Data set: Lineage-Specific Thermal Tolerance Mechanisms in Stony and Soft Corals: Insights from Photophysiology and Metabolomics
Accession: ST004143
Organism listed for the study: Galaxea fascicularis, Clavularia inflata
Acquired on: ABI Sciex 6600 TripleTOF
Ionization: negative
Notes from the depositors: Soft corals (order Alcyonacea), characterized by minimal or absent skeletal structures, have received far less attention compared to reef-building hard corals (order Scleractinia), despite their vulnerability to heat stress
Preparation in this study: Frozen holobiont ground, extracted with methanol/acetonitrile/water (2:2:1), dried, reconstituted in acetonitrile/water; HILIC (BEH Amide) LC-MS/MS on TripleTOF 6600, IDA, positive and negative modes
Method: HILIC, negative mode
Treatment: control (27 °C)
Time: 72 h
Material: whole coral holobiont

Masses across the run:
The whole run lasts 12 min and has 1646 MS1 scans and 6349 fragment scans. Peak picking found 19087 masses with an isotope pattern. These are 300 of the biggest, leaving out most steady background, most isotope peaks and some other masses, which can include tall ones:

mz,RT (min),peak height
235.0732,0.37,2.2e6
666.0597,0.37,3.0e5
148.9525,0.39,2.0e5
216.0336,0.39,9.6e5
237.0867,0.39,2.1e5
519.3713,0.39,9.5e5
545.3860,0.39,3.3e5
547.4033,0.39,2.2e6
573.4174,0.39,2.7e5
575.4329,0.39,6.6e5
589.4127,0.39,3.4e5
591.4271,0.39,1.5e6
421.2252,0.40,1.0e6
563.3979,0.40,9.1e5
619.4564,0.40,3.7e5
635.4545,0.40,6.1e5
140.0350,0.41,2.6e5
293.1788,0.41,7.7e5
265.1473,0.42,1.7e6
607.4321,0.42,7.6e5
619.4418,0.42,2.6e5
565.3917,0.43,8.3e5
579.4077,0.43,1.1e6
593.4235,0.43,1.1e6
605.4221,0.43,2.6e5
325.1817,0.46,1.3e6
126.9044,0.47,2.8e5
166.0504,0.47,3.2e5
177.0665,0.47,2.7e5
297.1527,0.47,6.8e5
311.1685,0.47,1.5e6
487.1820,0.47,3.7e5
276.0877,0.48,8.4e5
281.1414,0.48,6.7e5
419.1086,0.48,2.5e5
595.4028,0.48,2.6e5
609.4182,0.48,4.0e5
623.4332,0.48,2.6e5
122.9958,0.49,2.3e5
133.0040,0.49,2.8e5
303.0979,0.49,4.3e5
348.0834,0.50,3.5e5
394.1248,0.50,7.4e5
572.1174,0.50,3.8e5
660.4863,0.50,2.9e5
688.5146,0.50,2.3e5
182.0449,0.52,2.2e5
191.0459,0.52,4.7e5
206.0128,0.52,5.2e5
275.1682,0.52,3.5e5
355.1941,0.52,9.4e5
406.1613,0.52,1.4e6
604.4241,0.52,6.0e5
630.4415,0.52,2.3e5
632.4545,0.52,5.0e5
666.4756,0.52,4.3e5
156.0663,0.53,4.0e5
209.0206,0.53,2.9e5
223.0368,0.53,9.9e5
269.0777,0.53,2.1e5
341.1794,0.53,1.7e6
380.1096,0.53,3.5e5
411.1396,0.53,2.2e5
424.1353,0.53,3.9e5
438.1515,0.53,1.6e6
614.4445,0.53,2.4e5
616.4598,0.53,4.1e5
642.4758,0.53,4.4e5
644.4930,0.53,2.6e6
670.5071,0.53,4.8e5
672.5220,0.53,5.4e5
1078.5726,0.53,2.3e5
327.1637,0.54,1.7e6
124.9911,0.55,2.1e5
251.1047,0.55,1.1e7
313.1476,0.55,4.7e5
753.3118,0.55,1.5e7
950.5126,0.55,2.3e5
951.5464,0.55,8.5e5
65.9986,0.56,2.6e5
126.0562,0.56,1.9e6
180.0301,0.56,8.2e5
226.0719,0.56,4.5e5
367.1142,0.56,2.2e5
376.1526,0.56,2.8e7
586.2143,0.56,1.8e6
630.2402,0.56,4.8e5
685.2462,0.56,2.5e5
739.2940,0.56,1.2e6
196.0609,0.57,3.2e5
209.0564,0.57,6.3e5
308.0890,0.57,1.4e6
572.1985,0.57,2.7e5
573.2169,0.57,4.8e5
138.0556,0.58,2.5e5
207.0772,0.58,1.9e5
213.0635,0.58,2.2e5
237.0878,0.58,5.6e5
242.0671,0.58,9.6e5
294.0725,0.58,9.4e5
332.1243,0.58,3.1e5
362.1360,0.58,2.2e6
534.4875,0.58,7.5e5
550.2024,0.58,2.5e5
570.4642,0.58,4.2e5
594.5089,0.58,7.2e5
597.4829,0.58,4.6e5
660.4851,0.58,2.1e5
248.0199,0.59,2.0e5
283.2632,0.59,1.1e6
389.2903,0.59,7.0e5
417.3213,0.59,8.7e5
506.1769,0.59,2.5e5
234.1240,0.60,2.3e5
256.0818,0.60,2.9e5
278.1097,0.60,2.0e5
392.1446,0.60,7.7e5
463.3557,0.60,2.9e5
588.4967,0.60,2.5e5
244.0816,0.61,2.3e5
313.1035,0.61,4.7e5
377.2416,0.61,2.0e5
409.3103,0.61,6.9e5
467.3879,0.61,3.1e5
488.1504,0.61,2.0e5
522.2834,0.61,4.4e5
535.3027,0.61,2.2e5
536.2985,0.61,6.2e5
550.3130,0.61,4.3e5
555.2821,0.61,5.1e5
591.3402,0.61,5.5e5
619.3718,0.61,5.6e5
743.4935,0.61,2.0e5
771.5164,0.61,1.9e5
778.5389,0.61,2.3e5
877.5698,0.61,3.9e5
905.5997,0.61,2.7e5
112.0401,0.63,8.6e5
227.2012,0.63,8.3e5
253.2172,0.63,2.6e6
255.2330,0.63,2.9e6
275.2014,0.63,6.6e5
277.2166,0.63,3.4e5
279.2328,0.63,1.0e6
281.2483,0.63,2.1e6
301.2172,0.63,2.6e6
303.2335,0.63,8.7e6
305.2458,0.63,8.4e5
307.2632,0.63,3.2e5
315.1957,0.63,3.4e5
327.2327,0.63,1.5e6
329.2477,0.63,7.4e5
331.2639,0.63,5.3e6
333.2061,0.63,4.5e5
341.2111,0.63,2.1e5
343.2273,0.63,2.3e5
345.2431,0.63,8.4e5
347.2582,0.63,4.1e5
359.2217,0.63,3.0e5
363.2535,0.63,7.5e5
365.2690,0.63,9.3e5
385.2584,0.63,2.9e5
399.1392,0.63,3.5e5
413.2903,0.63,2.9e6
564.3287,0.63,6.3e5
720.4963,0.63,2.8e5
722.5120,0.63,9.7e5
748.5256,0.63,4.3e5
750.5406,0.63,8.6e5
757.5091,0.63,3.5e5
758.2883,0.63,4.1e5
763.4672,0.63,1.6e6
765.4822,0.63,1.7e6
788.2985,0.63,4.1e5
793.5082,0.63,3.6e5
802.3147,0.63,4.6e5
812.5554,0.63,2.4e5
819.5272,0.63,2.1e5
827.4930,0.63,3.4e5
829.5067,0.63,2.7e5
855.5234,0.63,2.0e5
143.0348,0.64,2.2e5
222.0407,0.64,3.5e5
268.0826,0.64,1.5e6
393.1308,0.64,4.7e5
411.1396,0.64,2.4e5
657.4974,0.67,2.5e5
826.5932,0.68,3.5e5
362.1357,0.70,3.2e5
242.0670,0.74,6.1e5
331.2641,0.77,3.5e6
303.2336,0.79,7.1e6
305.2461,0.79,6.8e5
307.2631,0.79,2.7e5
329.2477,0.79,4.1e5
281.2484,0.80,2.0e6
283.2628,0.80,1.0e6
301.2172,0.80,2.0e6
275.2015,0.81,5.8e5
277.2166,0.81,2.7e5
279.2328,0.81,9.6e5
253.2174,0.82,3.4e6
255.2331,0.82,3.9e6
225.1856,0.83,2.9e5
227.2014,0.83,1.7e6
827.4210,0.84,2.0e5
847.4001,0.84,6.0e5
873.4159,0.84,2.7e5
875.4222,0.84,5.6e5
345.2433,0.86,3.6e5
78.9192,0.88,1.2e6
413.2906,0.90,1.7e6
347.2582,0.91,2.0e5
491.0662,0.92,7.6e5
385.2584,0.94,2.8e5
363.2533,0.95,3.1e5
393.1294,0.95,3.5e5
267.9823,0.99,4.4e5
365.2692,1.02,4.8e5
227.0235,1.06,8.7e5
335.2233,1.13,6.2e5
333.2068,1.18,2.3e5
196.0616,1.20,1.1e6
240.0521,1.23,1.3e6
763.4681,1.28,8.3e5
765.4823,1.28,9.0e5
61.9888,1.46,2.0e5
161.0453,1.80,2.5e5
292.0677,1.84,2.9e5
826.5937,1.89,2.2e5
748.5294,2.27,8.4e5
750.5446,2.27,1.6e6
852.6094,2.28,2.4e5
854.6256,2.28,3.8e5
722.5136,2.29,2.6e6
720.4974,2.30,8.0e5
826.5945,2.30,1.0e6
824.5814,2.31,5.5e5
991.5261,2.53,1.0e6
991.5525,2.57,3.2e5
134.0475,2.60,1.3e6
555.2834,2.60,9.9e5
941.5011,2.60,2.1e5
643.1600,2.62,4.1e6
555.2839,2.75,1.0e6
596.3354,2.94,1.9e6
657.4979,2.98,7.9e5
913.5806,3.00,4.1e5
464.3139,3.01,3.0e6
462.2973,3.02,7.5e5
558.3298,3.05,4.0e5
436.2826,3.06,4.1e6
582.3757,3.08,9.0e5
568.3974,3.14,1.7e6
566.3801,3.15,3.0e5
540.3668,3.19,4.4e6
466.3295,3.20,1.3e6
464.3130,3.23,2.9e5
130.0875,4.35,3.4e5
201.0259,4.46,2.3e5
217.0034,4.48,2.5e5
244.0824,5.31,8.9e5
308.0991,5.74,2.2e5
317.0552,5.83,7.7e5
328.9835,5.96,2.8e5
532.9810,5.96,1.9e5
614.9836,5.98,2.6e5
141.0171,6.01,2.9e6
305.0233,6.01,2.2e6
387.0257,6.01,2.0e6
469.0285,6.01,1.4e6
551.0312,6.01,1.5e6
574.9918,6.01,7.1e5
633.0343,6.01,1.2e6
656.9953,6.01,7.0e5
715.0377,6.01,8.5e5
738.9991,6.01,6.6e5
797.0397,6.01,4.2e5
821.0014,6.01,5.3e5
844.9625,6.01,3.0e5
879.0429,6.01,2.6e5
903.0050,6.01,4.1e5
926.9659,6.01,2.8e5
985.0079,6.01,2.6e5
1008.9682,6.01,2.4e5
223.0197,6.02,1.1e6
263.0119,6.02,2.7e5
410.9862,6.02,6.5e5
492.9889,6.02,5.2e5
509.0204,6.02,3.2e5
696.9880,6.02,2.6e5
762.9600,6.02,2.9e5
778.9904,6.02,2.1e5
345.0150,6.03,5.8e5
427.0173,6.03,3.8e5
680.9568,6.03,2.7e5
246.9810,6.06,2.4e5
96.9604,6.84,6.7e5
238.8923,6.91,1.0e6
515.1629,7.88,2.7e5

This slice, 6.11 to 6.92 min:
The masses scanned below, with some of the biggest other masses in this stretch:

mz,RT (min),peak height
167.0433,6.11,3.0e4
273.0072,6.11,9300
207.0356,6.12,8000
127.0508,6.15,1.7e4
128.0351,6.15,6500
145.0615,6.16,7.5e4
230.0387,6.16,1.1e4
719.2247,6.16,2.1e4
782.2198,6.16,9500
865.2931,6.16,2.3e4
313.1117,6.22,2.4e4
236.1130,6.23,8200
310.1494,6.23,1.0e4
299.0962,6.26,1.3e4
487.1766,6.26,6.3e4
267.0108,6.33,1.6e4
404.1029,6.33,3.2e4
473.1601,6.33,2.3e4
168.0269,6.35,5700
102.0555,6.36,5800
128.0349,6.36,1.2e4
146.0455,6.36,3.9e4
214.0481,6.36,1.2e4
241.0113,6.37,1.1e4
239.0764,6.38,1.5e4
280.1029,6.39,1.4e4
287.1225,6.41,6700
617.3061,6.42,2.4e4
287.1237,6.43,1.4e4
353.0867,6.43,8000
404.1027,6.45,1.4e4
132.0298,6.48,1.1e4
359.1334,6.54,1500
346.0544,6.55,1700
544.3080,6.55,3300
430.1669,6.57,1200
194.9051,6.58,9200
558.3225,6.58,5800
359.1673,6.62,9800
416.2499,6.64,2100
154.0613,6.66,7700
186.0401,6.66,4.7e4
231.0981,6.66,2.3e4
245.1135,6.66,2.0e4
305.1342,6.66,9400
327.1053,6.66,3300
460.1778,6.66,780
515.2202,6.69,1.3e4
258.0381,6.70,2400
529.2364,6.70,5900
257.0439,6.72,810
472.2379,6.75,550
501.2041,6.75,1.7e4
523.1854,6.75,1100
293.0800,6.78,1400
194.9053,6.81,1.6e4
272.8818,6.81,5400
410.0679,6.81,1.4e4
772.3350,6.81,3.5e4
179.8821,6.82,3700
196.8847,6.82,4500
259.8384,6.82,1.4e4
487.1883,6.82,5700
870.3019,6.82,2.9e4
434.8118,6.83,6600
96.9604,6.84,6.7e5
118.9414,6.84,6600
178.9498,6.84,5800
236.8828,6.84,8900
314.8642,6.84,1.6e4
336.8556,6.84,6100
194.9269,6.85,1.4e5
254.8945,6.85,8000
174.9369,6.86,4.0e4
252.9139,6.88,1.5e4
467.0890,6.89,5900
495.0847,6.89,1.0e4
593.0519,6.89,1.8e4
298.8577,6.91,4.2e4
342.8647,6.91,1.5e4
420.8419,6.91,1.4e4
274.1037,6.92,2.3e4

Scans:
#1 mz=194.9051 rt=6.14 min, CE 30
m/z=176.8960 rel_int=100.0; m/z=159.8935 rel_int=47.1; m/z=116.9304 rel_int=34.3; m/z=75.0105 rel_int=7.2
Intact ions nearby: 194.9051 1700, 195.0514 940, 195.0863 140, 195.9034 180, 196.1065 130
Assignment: Reads as inorganic or metal-containing ion. (p = 0.80)

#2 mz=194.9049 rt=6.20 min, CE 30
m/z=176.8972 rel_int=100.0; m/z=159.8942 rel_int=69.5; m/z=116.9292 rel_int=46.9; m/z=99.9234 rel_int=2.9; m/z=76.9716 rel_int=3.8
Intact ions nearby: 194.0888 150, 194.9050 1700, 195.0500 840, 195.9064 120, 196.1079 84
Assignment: Reads as inorganic or metal-containing ion. (p = 0.80)

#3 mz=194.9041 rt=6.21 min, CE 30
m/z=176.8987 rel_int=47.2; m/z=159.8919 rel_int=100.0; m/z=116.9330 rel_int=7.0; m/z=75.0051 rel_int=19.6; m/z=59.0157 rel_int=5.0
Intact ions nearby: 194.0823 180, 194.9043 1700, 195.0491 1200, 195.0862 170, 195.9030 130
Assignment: Reads as inorganic or metal-containing ion. This scan alone may not settle the call. (p = 0.78)

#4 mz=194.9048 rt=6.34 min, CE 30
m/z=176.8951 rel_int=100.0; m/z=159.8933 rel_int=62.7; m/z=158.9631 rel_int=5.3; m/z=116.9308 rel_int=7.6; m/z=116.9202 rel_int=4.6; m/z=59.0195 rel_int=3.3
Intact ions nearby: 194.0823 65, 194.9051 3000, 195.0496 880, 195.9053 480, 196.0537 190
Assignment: Reads as inorganic or metal-containing ion. (p = 0.80)

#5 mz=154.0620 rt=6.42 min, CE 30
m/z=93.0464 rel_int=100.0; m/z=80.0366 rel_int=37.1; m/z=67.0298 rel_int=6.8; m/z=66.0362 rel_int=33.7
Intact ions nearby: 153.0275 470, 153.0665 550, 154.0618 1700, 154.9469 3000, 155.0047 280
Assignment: Ion C6H8N3O2-, likely [M-H]- of C6H9N3O2; structure open. (p = 0.88).
Candidates for C6H9N3O2 [M-H]-, with the chance of each: histidine, NC(Cc1c[nH]cn1)C(=O)O 0.23; 3-Imidazolyl-alanine, NC(Cc1ncc[nH]1)C(=O)O 0.03; none of these 0.74
Annotated peaks: 93.0464 = C5H5N2- loss of CH3NO2; 67.0298 = C3H3N2- loss of C3H5NO2; 66.0362 = C4H4N- loss of C2H4N2O2

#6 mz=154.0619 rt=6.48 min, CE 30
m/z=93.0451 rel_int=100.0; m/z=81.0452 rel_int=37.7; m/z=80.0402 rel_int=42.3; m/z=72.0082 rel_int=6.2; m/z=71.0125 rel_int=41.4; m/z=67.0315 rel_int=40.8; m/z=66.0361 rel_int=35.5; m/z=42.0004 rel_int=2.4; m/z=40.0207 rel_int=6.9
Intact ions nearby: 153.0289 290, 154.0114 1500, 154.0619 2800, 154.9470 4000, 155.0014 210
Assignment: [M-H]-, C6H9N3O2, NC(Cc1c[nH]cn1)C(=O)O, histidine [level 2]. Class: Organic acids and derivatives > Carboxylic acids and derivatives.
Annotated peaks: 93.0451 = C5H5N2- loss of CH3NO2; 81.0452 = C4H5N2- (*Cc1c[nH]cn1); 72.0082 = C2H2NO2- loss of C4H6N2; 67.0315 = C3H3N2- loss of C3H5NO2; 66.0361 = C4H4N- loss of C2H4N2O2; 40.0207 = C2H2N-

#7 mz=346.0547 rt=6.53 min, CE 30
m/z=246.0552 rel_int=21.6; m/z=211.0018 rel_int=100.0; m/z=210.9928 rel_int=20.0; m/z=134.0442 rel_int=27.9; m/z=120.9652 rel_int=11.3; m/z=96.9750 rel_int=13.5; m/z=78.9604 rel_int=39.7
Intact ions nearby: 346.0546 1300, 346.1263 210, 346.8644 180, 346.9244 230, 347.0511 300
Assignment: Ion formula C10H13N5O7P-; adduct and structure open. (p = 1.00). Class: Purine nucleotides.
Annotated peaks: 210.9928 = C7H4N2O4P-; 78.9604 = O3P-

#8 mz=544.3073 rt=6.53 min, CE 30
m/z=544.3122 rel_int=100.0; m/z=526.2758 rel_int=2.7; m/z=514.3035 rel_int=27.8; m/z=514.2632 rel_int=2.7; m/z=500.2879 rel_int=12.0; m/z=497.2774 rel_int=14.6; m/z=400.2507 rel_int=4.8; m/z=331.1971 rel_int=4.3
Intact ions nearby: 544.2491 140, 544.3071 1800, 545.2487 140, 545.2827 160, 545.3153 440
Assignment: Candidate ion formulas, none certain: C27H46NO10-, score 0.24. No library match.

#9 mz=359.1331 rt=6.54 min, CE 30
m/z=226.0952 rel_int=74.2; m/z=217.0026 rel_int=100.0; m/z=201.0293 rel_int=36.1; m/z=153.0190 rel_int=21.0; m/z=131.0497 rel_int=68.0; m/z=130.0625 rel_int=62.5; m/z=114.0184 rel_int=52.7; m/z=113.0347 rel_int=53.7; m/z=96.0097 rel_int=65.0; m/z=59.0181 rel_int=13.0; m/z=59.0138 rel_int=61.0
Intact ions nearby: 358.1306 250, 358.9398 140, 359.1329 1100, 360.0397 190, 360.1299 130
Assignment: By mass alone: 114.0184 C4H4NO3-, 96.0097 C4H2NO2-, 59.0138 C2H3O2-. Formula: undetermined. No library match.

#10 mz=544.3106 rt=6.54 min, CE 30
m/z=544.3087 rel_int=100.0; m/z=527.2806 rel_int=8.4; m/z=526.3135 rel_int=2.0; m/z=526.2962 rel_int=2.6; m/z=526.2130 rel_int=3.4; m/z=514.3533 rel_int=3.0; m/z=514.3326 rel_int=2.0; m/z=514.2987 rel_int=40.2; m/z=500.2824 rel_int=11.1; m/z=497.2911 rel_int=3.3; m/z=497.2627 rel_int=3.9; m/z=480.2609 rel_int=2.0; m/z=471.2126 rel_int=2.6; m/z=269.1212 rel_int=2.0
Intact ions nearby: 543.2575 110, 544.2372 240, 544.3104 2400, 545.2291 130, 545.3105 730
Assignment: Best formula C23H43N7O8 as [M-H]-; not identified further.
Annotated peaks: 544.3087 = C23H42N7O8- (precursor); 527.2806 = C23H39N6O8- loss of NH3; 526.2962 = C23H40N7O7- loss of H2O; 514.2987 = C22H40N7O7- loss of CH2O; 500.2824 = C21H38N7O7- loss of C2H4O; 480.2609 = C21H34N7O6-

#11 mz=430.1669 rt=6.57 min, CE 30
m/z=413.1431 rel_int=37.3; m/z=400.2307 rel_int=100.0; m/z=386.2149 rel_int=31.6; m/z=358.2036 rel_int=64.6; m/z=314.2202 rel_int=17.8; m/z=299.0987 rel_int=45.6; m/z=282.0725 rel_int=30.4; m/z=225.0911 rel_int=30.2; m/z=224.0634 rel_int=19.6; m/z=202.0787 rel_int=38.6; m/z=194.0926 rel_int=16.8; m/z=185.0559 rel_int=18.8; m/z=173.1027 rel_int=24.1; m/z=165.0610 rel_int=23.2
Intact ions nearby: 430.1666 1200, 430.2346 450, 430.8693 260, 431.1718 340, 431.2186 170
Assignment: Losses from the precursor: NH3 to 413.1431. Formula: undetermined. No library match.

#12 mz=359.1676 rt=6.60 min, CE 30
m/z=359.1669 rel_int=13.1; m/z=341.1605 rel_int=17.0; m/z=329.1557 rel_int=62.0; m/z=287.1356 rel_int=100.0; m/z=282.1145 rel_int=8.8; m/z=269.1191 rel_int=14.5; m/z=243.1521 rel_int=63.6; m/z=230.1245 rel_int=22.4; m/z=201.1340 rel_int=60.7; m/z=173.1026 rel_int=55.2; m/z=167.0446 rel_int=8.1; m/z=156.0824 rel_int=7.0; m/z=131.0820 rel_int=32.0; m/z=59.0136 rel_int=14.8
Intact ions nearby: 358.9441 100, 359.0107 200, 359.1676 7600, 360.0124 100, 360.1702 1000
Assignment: Ion C13H23N6O6-, likely [M-H]- of C13H24N6O6; structure open. (p = 0.97). Class: Polypeptides.
Annotated peaks: 359.1669 = C13H23N6O6- (precursor); 341.1605 = C13H21N6O5- loss of H2O; 329.1557 = C12H21N6O5- loss of CH2O; 287.1356 = C11H19N4O5- loss of C2H4N2O; 269.1191 = C6H17N6O6- loss of C7H6; 230.1245 = C8H16N5O3-; 201.1340 = C8H17N4O2-; 173.1026 = C6H13N4O2-; 131.0820 = C5H11N2O2-; 59.0136 = C2H3O2-

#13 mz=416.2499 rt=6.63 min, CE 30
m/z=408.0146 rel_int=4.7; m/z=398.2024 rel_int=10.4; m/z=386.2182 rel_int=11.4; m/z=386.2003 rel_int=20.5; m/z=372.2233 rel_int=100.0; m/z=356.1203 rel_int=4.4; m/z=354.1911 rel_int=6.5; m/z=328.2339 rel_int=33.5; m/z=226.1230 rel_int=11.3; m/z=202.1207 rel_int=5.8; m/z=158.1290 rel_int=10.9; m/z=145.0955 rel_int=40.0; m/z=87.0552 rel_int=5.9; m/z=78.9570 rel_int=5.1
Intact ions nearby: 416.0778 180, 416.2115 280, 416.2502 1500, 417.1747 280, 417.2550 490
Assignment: By mass alone: 87.0552 C3H7N2O-. Candidate ion formulas, none certain: C18H34N5O6-, score 0.11. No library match.

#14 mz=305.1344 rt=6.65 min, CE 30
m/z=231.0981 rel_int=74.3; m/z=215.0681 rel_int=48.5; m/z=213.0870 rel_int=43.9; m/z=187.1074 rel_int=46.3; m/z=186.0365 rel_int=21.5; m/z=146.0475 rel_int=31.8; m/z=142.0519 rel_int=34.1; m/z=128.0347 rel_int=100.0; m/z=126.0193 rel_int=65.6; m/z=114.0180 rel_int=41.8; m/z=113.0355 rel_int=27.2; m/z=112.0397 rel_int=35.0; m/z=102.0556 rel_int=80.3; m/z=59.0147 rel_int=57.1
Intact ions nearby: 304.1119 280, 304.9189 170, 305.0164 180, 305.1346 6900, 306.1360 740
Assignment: Ion formula probably C12H21N2O7-. This ion alone may not settle the call. (p = 0.63).
Annotated peaks: 231.0981 = C9H15N2O5- loss of C3H6O2; 215.0681 = C8H11N2O5- loss of C4H10O2; 213.0870 = C9H13N2O4- loss of C3H8O3; 187.1074 = C8H15N2O3-; 142.0519 = C6H8NO3-; 128.0347 = C5H6NO3-; 126.0193 = C5H4NO3-; 114.0180 = C4H4NO3-; 113.0355 = C4H5N2O2-; 112.0397 = C5H6NO2-; 102.0556 = C4H8NO2-; 59.0147 = C2H3O2-

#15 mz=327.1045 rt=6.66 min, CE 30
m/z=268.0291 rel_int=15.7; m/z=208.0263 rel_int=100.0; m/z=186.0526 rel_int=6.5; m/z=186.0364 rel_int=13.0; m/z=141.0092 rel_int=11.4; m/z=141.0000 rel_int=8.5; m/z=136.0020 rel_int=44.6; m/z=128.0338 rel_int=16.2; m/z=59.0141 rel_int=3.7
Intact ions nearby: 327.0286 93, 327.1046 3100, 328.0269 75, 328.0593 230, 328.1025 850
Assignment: Losses from the precursor: C3H9N to 268.0291. Candidate ion formulas, none certain: C11H23N2O5S2-, score 0.19. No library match.

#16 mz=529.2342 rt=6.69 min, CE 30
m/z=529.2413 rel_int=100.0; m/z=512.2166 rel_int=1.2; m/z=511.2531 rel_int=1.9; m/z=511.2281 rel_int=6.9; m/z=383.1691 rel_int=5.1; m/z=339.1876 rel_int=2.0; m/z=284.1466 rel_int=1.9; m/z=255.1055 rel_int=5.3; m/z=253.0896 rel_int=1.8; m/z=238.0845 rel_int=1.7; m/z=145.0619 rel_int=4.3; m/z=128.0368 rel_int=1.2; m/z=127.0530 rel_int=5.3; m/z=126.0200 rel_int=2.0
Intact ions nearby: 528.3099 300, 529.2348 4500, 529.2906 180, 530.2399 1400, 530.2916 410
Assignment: Ion formula probably C20H33N8O9-. (p = 0.53).
Candidates for C20H34N8O9 [M-H]-, with the chance of each: NC(=O)CCC(N)C(=O)NC(CCC(N)=O)C(=O)NC(CCC(N)=O)C(=O)NC(CCC(N)=O)C(=O)O (in silico) 0.14; none of these 0.86
Annotated peaks: 529.2413 = C20H33N8O9- (precursor); 511.2281 = C20H31N8O8- loss of H2O; 145.0619 = C5H9N2O3-; 126.0200 = C5H4NO3-

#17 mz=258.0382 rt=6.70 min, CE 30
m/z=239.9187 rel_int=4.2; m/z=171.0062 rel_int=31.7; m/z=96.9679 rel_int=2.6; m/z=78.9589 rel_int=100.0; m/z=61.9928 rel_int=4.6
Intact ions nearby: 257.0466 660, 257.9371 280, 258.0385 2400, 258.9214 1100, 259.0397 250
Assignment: [M-H]- of C6H14NO8P; best candidate, uncertain: glycero-3-phosphoserine, NC(COP(=O)(O)OCC(O)CO)C(=O)O. (p = 0.64). Class: Glycerophospholipids.
Candidates for C6H14NO8P [M-H]-, with the chance of each: glycero-3-phosphoserine, NC(COP(=O)(O)OCC(O)CO)C(=O)O 0.64; NC(COP(=O)(O)OC(CO)CO)C(=O)O 0.05; none of these 0.31
Annotated peaks: 171.0062 = C3H8O6P- loss of C3H5NO2; 78.9589 = O3P-

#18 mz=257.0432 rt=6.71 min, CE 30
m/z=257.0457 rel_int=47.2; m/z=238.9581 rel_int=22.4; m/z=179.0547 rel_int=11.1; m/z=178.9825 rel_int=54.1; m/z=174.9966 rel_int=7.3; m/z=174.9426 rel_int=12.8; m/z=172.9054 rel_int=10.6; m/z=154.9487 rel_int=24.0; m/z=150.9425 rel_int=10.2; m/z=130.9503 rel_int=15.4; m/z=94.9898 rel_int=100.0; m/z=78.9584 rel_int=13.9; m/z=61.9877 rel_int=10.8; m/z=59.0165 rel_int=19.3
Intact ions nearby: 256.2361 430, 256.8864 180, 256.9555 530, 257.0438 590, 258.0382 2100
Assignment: Losses from the precursor: C6H10O5 to 94.9898. Candidate ion formulas, none certain: C7H14O8P-, score 0.21. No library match. The spectrum may be mixed.

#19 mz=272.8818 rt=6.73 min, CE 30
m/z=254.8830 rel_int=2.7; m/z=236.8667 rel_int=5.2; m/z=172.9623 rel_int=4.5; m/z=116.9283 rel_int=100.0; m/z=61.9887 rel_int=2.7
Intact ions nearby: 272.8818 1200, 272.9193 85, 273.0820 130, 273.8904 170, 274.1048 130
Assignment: Reads as inorganic or metal-containing ion. This scan alone may not settle the call. (p = 0.78)

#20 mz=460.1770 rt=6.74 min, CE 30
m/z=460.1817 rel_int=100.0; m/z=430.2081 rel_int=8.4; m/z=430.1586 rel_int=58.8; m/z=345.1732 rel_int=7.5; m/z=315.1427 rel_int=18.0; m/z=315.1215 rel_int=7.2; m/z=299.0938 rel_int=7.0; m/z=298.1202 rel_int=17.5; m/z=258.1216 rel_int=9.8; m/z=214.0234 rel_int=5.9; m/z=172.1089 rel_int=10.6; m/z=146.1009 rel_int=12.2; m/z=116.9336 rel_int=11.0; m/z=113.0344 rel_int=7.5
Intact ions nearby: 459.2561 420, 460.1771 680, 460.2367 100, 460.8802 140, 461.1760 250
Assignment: By mass alone: 113.0344 C4H5N2O2-. Candidate ion formulas, none certain: C20H26N7O4S-, score 0.08. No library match.

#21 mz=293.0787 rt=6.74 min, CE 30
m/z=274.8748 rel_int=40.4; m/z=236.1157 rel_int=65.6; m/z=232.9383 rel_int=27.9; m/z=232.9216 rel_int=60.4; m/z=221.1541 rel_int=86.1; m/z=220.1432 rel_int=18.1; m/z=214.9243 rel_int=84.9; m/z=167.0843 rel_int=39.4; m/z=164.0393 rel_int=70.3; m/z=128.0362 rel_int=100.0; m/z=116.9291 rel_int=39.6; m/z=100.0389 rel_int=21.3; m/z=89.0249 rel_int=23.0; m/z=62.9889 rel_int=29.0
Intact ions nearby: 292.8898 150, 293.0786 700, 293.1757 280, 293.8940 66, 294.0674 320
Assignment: Formula: undetermined. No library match.

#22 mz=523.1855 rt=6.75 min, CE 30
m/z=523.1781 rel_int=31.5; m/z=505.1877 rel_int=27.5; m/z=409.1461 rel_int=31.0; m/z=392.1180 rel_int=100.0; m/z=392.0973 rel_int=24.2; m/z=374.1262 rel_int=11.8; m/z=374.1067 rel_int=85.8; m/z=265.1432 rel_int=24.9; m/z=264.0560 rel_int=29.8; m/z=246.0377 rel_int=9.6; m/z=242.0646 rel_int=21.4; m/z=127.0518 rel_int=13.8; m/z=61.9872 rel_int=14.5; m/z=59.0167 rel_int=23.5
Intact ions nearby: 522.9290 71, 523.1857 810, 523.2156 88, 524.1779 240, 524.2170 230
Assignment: Ion formula C18H28N8NaO9-; adduct and structure open. (p = 0.95). Class: Polypeptides. This ion alone may not settle the call.
Annotated peaks: 374.1262 = C11H21N5NaO8-

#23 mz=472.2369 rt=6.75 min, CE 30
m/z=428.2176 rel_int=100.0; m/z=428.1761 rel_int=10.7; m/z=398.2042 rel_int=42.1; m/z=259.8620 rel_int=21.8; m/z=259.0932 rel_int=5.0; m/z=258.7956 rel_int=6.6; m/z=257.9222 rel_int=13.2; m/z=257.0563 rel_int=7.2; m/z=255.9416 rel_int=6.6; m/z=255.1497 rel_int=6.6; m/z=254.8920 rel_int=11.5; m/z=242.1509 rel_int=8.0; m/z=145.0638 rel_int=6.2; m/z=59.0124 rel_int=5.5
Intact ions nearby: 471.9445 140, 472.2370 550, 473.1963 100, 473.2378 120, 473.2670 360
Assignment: Ion C20H34N5O8-, likely [M-H]- of C20H35N5O8; structure open. (p = 0.78).
Candidates for C20H35N5O8 [M-H]-, with the chance of each: CC(=O)NC(CO)C(=O)NC(C(=O)N1CCCC1C(=O)NC(CCCCN)C(=O)O)C(C)O (in silico) 0.13; none of these 0.87
Annotated peaks: 428.2176 = C18H30N5O7- loss of C2H4O; 428.1761 = C17H26N5O8- loss of C3H8; 398.2042 = C17H28N5O6- loss of C3H6O2; 259.0932 = C10H15N2O6-; 257.0563 = C13H9N2O4-; 255.1497 = C16H19N2O-; 242.1509 = C11H20N3O3-

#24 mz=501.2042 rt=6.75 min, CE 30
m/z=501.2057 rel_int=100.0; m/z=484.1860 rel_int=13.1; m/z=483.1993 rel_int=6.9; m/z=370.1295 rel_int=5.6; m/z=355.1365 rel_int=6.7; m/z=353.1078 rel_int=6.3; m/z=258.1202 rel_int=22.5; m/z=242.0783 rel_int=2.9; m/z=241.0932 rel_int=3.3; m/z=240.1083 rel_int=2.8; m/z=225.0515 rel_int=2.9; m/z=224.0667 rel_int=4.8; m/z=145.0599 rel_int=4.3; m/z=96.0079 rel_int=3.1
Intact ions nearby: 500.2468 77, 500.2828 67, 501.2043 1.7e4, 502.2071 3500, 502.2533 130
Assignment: Tentatively NC(=O)CCC(NC(=O)C(CCC(N)=O)NC(=O)C(CC(N)=O)NC(=O)C(N)CC(N)=O)C(=O)O or a related isomer (C18H30N8O9, [M-H]-). (p = 0.52). Class: Polypeptides.
Candidates for C18H30N8O9 [M-H]-, with the chance of each: NC(=O)CCC(NC(=O)C(CCC(N)=O)NC(=O)C(CC(N)=O)NC(=O)C(N)CC(N)=O)C(=O)O 0.37; none of these 0.63
Annotated peaks: 501.2057 = C18H29N8O9- (precursor); 483.1993 = C18H27N8O8- loss of H2O; 96.0079 = C4H2NO2-

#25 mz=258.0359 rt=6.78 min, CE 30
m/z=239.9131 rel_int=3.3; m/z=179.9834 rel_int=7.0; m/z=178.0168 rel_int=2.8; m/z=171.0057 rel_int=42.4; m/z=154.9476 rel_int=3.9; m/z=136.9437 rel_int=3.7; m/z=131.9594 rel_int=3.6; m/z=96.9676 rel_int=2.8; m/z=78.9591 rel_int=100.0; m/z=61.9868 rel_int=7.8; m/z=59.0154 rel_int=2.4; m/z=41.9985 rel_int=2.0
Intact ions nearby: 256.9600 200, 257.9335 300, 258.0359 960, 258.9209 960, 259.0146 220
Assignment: [M-H]- of C6H14NO8P; best candidate, uncertain: glycero-3-phosphoserine, NC(COP(=O)(O)OCC(O)CO)C(=O)O. (p = 0.63). Class: Glycerophospholipids.
Candidates for C6H14NO8P [M-H]-, with the chance of each: glycero-3-phosphoserine, NC(COP(=O)(O)OCC(O)CO)C(=O)O 0.63; NC(COP(=O)(O)OC(CO)CO)C(=O)O 0.05; none of these 0.32
Annotated peaks: 171.0057 = C3H8O6P- loss of C3H5NO2; 78.9591 = O3P-

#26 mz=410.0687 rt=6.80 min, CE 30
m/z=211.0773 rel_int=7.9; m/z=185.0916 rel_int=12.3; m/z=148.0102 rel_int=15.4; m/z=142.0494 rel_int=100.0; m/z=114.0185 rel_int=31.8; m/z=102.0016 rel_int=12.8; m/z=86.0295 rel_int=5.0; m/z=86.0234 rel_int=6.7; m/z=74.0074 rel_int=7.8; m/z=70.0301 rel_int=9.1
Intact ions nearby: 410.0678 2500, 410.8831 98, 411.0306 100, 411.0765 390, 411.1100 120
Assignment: By mass alone: 114.0185 C4H4NO3-, 86.0234 C3H4NO2-, 70.0301 C3H4NO-. Candidate ion formulas, none certain: C13H20N3O8S2-, score 0.19. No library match.

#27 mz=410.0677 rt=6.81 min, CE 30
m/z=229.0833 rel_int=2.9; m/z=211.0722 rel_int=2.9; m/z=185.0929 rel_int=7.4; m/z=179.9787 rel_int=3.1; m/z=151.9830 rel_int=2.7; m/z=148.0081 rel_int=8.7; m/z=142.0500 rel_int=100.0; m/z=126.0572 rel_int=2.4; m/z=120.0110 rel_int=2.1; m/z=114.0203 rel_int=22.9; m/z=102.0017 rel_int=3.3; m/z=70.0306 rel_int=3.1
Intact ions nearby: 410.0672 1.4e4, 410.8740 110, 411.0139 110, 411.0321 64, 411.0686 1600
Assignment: By mass alone: 114.0203 C4H4NO3-. Candidate ion formulas, none certain: C13H20N3O8S2-, score 0.42. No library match.

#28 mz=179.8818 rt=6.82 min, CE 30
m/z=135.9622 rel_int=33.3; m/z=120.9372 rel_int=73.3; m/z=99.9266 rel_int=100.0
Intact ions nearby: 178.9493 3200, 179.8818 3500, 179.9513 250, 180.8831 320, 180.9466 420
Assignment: Reads as inorganic or metal-containing ion. (p = 0.80)

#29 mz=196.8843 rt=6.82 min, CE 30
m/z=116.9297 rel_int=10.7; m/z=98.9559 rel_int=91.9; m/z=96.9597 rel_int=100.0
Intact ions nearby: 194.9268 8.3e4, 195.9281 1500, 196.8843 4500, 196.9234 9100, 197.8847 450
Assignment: Reads as inorganic or metal-containing ion. (p = 0.80) The spectrum may be mixed.

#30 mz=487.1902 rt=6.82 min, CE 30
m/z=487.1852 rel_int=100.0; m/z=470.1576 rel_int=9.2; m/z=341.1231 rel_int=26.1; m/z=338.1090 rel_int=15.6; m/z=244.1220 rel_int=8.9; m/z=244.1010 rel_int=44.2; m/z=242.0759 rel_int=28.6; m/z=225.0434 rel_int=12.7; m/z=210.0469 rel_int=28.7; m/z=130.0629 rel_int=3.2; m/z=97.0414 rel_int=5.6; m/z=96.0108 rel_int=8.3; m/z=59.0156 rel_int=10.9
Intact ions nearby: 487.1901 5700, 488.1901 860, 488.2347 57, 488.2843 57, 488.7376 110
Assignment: Ion formula probably C17H27N8O9-. (p = 0.53).
Candidates for C17H28N8O9 [M-H]-, with the chance of each: NC(=O)CCC(NC(=O)C(CC(N)=O)NC(=O)C(CC(N)=O)NC(=O)C(N)CC(N)=O)C(=O)O (in silico) 0.10; none of these 0.90
Annotated peaks: 487.1852 = C17H27N8O9- (precursor); 130.0629 = C4H8N3O2-; 97.0414 = C4H5N2O-

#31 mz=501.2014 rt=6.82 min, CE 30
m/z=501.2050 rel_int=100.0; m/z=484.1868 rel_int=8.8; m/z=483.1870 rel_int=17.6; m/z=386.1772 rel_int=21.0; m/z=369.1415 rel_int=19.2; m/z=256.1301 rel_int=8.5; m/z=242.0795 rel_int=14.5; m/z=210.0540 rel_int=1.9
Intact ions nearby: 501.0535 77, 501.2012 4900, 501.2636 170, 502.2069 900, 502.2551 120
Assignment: Tentatively NC(=O)CCC(NC(=O)C(CCC(N)=O)NC(=O)C(CC(N)=O)NC(=O)C(N)CC(N)=O)C(=O)O or a related isomer (C18H30N8O9, [M-H]-). (p = 0.51). Class: Polypeptides. This scan alone may not settle the call.
Candidates for C18H30N8O9 [M-H]-, with the chance of each: NC(=O)CCC(NC(=O)C(CCC(N)=O)NC(=O)C(CC(N)=O)NC(=O)C(N)CC(N)=O)C(=O)O 0.34; none of these 0.66
Annotated peaks: 501.2050 = C18H29N8O9- (precursor); 386.1772 = C14H24N7O6-

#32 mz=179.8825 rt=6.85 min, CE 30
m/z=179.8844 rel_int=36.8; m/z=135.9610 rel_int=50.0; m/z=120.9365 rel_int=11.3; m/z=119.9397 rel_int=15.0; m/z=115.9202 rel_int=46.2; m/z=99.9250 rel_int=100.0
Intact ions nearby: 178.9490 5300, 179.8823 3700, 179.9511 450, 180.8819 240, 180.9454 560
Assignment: Reads as inorganic or metal-containing ion. (p = 0.80)

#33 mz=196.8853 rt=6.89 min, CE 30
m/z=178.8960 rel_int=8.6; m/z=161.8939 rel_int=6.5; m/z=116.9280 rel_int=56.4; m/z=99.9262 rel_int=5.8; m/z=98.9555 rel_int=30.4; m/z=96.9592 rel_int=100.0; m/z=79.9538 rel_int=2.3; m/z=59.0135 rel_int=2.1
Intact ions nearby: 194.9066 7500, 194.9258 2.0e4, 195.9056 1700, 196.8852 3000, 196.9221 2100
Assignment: Reads as inorganic or metal-containing ion. (p = 0.80)

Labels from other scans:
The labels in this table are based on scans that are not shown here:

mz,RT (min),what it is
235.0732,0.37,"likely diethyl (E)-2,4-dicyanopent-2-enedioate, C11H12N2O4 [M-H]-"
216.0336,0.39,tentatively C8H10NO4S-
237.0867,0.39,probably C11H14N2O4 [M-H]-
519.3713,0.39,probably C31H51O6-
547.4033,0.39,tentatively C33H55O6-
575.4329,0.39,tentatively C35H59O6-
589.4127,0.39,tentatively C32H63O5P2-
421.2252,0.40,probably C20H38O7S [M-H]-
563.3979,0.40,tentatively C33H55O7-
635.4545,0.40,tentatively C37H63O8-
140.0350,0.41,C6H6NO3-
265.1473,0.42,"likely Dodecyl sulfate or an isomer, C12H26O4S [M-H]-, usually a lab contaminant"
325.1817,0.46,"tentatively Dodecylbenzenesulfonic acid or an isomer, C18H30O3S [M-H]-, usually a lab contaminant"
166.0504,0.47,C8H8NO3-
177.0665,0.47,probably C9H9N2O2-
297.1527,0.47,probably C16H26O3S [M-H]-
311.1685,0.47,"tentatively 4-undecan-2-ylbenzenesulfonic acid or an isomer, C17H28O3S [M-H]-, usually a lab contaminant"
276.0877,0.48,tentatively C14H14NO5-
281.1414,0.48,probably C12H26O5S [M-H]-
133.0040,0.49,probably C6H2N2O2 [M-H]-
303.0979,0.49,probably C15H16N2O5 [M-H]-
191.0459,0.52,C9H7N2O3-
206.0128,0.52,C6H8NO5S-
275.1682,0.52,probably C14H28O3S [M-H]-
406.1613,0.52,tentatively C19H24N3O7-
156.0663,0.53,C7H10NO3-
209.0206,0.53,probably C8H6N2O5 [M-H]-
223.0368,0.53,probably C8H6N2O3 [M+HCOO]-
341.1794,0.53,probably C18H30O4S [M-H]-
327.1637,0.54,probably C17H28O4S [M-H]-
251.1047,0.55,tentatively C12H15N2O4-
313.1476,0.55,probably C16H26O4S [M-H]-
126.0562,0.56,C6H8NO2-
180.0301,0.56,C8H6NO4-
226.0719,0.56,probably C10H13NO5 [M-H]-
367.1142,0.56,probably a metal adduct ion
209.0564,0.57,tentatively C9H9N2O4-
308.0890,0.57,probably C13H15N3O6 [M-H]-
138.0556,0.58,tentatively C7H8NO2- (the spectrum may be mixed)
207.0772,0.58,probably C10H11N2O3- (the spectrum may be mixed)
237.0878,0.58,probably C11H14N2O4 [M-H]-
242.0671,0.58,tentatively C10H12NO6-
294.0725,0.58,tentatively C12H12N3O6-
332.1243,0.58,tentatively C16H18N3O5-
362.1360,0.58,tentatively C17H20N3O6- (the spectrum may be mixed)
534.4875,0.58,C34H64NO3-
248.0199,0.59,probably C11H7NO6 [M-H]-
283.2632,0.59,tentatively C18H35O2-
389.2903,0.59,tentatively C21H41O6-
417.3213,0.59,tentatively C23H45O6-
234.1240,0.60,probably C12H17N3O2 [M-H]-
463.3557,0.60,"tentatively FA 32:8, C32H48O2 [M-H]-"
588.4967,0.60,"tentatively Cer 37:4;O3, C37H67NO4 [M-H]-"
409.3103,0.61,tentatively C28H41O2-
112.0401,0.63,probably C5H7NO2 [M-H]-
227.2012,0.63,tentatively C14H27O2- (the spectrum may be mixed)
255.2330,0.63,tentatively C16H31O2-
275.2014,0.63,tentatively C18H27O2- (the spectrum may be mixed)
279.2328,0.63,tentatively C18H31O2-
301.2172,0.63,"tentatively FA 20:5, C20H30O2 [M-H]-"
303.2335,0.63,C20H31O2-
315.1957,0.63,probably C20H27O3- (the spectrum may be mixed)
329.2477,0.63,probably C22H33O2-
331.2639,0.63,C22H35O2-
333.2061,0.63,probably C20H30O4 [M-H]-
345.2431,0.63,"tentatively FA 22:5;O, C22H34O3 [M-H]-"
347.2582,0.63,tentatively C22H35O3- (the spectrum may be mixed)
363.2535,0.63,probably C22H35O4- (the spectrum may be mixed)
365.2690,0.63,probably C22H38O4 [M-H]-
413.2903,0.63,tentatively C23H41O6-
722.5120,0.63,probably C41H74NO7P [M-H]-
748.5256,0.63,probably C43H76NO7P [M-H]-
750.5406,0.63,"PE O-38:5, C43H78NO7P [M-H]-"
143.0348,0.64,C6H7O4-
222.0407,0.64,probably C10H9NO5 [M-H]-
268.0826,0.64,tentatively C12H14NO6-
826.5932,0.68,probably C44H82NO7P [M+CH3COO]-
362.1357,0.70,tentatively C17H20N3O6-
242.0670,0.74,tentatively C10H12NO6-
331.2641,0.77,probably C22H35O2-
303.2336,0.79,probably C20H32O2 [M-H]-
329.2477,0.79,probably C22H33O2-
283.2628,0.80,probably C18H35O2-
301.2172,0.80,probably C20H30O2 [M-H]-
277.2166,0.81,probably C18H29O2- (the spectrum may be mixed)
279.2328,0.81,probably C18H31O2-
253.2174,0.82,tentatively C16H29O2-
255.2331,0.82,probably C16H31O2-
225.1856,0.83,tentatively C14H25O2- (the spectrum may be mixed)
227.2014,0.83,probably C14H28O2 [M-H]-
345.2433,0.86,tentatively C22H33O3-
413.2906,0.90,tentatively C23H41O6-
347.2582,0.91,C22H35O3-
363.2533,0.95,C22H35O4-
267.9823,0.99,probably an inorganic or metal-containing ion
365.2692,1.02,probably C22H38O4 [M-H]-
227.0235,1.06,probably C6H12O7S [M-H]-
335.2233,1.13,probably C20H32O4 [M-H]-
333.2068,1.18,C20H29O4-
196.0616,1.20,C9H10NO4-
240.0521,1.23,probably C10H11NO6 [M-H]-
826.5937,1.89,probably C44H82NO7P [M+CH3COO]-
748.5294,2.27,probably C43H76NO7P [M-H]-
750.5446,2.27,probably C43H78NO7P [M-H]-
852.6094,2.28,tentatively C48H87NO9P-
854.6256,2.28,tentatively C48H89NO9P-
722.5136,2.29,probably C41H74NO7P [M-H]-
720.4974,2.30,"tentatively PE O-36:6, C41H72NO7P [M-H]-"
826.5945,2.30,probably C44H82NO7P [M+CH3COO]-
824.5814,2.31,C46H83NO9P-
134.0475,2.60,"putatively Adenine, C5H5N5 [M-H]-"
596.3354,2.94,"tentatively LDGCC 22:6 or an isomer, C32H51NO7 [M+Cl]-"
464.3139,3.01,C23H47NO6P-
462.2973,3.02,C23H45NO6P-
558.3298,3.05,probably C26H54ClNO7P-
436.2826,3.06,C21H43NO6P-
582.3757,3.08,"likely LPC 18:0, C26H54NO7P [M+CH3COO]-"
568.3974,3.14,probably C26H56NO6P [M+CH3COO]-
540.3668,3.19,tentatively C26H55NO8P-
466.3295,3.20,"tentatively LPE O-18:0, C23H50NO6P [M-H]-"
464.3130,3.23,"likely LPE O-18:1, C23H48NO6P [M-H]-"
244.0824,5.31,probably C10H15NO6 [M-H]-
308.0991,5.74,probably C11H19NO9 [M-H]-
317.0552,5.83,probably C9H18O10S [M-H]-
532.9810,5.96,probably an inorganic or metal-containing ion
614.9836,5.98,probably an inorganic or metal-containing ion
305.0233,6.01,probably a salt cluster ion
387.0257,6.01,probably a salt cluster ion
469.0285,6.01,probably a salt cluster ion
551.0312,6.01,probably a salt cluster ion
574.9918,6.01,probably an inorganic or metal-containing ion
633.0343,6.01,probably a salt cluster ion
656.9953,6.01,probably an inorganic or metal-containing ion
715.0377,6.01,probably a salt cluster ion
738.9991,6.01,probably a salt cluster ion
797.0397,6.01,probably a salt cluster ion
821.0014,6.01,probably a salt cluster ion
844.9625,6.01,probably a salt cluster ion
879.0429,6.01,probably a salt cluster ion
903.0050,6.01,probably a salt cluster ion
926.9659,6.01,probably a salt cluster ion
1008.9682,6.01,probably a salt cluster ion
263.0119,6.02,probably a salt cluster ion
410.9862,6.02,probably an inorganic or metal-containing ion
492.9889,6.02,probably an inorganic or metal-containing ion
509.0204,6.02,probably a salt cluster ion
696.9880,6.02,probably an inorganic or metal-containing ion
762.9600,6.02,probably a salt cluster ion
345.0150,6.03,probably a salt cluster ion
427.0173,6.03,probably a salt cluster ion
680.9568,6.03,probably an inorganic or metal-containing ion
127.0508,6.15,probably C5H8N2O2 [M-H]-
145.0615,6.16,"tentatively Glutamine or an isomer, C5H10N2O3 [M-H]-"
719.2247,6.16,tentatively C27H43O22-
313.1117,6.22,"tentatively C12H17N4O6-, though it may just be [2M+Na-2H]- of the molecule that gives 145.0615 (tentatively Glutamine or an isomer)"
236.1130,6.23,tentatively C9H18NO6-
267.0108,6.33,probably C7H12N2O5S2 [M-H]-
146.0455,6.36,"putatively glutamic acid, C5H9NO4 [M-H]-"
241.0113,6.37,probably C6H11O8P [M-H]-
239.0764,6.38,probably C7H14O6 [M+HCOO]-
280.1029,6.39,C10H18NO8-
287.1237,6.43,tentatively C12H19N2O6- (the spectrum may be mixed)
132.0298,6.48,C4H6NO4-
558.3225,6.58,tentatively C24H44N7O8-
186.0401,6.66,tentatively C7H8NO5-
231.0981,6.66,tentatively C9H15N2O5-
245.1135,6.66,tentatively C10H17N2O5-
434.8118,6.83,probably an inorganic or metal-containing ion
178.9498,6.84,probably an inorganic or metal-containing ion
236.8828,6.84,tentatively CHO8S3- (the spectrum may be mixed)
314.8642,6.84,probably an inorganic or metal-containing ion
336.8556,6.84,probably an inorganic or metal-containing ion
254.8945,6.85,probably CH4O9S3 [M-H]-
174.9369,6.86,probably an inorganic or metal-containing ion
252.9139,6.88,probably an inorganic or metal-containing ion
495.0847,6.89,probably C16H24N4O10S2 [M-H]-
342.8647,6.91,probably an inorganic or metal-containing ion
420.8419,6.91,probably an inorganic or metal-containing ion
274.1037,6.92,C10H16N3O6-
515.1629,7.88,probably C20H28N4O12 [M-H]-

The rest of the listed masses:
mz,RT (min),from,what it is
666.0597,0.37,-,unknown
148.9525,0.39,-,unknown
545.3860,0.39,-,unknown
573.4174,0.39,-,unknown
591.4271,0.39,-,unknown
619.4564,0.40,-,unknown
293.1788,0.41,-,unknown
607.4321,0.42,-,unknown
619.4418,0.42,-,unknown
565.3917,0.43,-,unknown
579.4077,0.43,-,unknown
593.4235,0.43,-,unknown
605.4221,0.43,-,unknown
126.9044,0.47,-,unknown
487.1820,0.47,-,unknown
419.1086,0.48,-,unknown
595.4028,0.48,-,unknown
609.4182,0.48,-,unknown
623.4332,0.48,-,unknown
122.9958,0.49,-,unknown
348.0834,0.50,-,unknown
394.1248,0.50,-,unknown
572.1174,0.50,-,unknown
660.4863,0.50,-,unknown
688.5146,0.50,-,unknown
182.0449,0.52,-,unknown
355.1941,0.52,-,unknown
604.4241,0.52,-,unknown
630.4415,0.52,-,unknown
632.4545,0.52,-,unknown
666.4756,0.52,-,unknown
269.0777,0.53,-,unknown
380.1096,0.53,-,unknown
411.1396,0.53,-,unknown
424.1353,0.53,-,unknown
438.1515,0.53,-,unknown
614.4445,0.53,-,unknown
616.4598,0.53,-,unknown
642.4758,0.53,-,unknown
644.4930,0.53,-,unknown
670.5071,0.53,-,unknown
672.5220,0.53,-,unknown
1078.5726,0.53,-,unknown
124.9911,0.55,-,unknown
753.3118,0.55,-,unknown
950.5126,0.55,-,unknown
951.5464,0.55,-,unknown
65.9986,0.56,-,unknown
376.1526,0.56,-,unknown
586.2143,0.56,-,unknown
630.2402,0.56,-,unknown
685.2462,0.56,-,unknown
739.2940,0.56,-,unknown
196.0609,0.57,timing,probably [M-H]- of the molecule that gives 242.0671 (tentatively C9H11NO4)
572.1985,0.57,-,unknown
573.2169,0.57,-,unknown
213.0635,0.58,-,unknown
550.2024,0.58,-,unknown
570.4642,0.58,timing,probably [M+Cl]- of the molecule that gives 534.4875 (C34H65NO3)
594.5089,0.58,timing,probably [M+CH3COO]- of the molecule that gives 534.4875 (C34H65NO3)
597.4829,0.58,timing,probably [M+NO3]- of the molecule that gives 534.4875 (C34H65NO3)
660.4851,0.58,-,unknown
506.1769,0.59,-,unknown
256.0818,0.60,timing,probably [M+CH3COO]- of the molecule that gives 242.0671 (tentatively C9H11NO4)
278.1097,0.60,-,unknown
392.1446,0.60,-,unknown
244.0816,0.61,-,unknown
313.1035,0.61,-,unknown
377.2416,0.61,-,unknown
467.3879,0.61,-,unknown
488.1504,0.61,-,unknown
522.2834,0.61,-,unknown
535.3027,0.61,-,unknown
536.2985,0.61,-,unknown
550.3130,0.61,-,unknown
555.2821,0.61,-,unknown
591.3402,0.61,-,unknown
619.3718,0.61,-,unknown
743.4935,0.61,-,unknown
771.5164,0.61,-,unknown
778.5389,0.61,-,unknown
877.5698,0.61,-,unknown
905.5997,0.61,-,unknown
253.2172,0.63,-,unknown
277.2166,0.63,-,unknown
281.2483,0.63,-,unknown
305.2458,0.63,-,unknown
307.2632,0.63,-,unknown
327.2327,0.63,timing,probably [M-H-H2O]- of the molecule that gives 345.2431 (tentatively FA 22:5;O)
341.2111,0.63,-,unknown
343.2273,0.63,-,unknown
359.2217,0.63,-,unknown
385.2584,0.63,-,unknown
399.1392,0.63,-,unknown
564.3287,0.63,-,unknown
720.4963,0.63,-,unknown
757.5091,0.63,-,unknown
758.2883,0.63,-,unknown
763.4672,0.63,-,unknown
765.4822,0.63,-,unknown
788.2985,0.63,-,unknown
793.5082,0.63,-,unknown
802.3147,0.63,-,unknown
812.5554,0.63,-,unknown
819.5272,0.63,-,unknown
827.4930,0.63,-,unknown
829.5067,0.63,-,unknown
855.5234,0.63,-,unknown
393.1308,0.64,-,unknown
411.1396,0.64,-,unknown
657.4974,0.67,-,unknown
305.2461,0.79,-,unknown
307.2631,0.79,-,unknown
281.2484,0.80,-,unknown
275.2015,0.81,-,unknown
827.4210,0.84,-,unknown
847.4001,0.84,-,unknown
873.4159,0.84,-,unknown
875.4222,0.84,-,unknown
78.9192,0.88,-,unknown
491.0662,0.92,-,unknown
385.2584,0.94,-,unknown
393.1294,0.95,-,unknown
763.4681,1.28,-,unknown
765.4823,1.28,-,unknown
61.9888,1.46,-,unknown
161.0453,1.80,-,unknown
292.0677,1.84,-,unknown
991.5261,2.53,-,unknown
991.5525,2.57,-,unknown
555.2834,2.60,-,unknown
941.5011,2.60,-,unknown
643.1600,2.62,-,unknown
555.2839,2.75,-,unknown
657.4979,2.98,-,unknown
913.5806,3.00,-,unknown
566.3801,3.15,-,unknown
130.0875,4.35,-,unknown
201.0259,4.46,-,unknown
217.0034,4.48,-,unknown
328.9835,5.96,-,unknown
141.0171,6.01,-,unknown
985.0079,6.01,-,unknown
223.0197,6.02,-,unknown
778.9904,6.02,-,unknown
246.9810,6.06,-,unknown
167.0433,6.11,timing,probably [M+Na-2H]- of the molecule that gives 145.0615 (tentatively Glutamine or an isomer)
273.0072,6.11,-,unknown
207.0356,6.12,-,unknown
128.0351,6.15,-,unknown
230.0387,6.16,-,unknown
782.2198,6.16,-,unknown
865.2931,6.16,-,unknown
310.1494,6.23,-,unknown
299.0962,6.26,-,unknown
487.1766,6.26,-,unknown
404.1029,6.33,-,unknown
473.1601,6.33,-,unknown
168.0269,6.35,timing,probably [M+Na-2H]- of the molecule that gives 146.0455 (putatively glutamic acid)
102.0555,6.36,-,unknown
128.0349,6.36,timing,probably [M-H-H2O]- of the molecule that gives 146.0455 (putatively glutamic acid)
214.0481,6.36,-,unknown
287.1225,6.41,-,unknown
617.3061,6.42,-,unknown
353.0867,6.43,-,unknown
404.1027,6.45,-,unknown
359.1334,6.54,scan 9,unknown
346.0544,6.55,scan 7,C10H13N5O7P-
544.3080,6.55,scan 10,probably C23H43N7O8 [M-H]-
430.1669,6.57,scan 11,unknown
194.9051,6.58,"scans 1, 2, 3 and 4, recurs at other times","probably an inorganic or metal-containing ion (perhaps background, or a peak's tail)"
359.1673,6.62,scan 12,probably C13H24N6O6 [M-H]-
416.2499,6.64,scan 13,unknown
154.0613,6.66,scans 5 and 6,"putatively histidine, C6H9N3O2 [M-H]-"
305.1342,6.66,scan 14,tentatively C12H21N2O7-
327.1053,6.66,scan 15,unknown
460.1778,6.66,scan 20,unknown
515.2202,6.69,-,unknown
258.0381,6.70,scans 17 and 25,"tentatively glycero-3-phosphoserine, C6H14NO8P [M-H]-"
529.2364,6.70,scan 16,tentatively C20H33N8O9-
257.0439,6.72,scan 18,unknown
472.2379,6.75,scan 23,probably C20H35N5O8 [M-H]-
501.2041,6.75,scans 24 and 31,"tentatively NC(=O)CCC(NC(=O)C(CCC(N)=O)NC(=O)C(CC(N)=O)NC(=O)C(N)CC(N)=O)C(=O)O or an isomer, C18H30N8O9 [M-H]-"
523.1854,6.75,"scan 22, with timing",probably [M+Na-2H]- of the molecule that gives 501.2041 (C18H30N8O9)
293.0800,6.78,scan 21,unknown
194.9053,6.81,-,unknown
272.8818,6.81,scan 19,probably an inorganic or metal-containing ion
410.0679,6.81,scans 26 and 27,unknown
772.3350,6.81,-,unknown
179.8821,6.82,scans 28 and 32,probably an inorganic or metal-containing ion
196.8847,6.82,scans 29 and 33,probably an inorganic or metal-containing ion
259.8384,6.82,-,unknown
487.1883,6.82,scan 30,tentatively C17H27N8O9-
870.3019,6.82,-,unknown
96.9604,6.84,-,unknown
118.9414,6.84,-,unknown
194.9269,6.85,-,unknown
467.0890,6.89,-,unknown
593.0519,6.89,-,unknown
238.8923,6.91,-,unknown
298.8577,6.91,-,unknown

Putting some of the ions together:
- At 0.58 min, 3 masses probably come from one molecule, C9H11NO4: 242.0671 [M+HCOO]-, 196.0609 [M-H]- and 256.0818 [M+CH3COO]-.
- At 0.58 min, 4 masses probably come from one molecule, C34H65NO3: 534.4875 [M-H]-, 594.5089 [M+CH3COO]-, 570.4642 [M+Cl]- and 597.4829 [M+NO3]-.
- At 0.63 min, 2 masses probably come from one molecule, tentatively FA 22:5;O (C22H34O3): 345.2431 [M-H]- and 327.2327 [M-H-H2O]-.
- At 6.16 min, 2 masses probably come from one molecule, tentatively Glutamine or an isomer (C5H10N2O3): 145.0615 [M-H]- and 167.0433 [M+Na-2H]-.
- At 6.36 min, 3 masses probably come from one molecule, putatively glutamic acid (C5H9NO4): 146.0455 [M-H]-, 168.0269 [M+Na-2H]- and 128.0349 [M-H-H2O]-.
- At 6.75 min, 2 masses probably come from one molecule, tentatively NC(=O)CCC(NC(=O)C(CCC(N)=O)NC(=O)C(CC(N)=O)NC(=O)C(N)CC(N)=O)C(=O)O or an isomer (C18H30N8O9): 501.2041 [M-H]- and 523.1854 [M+Na-2H]-.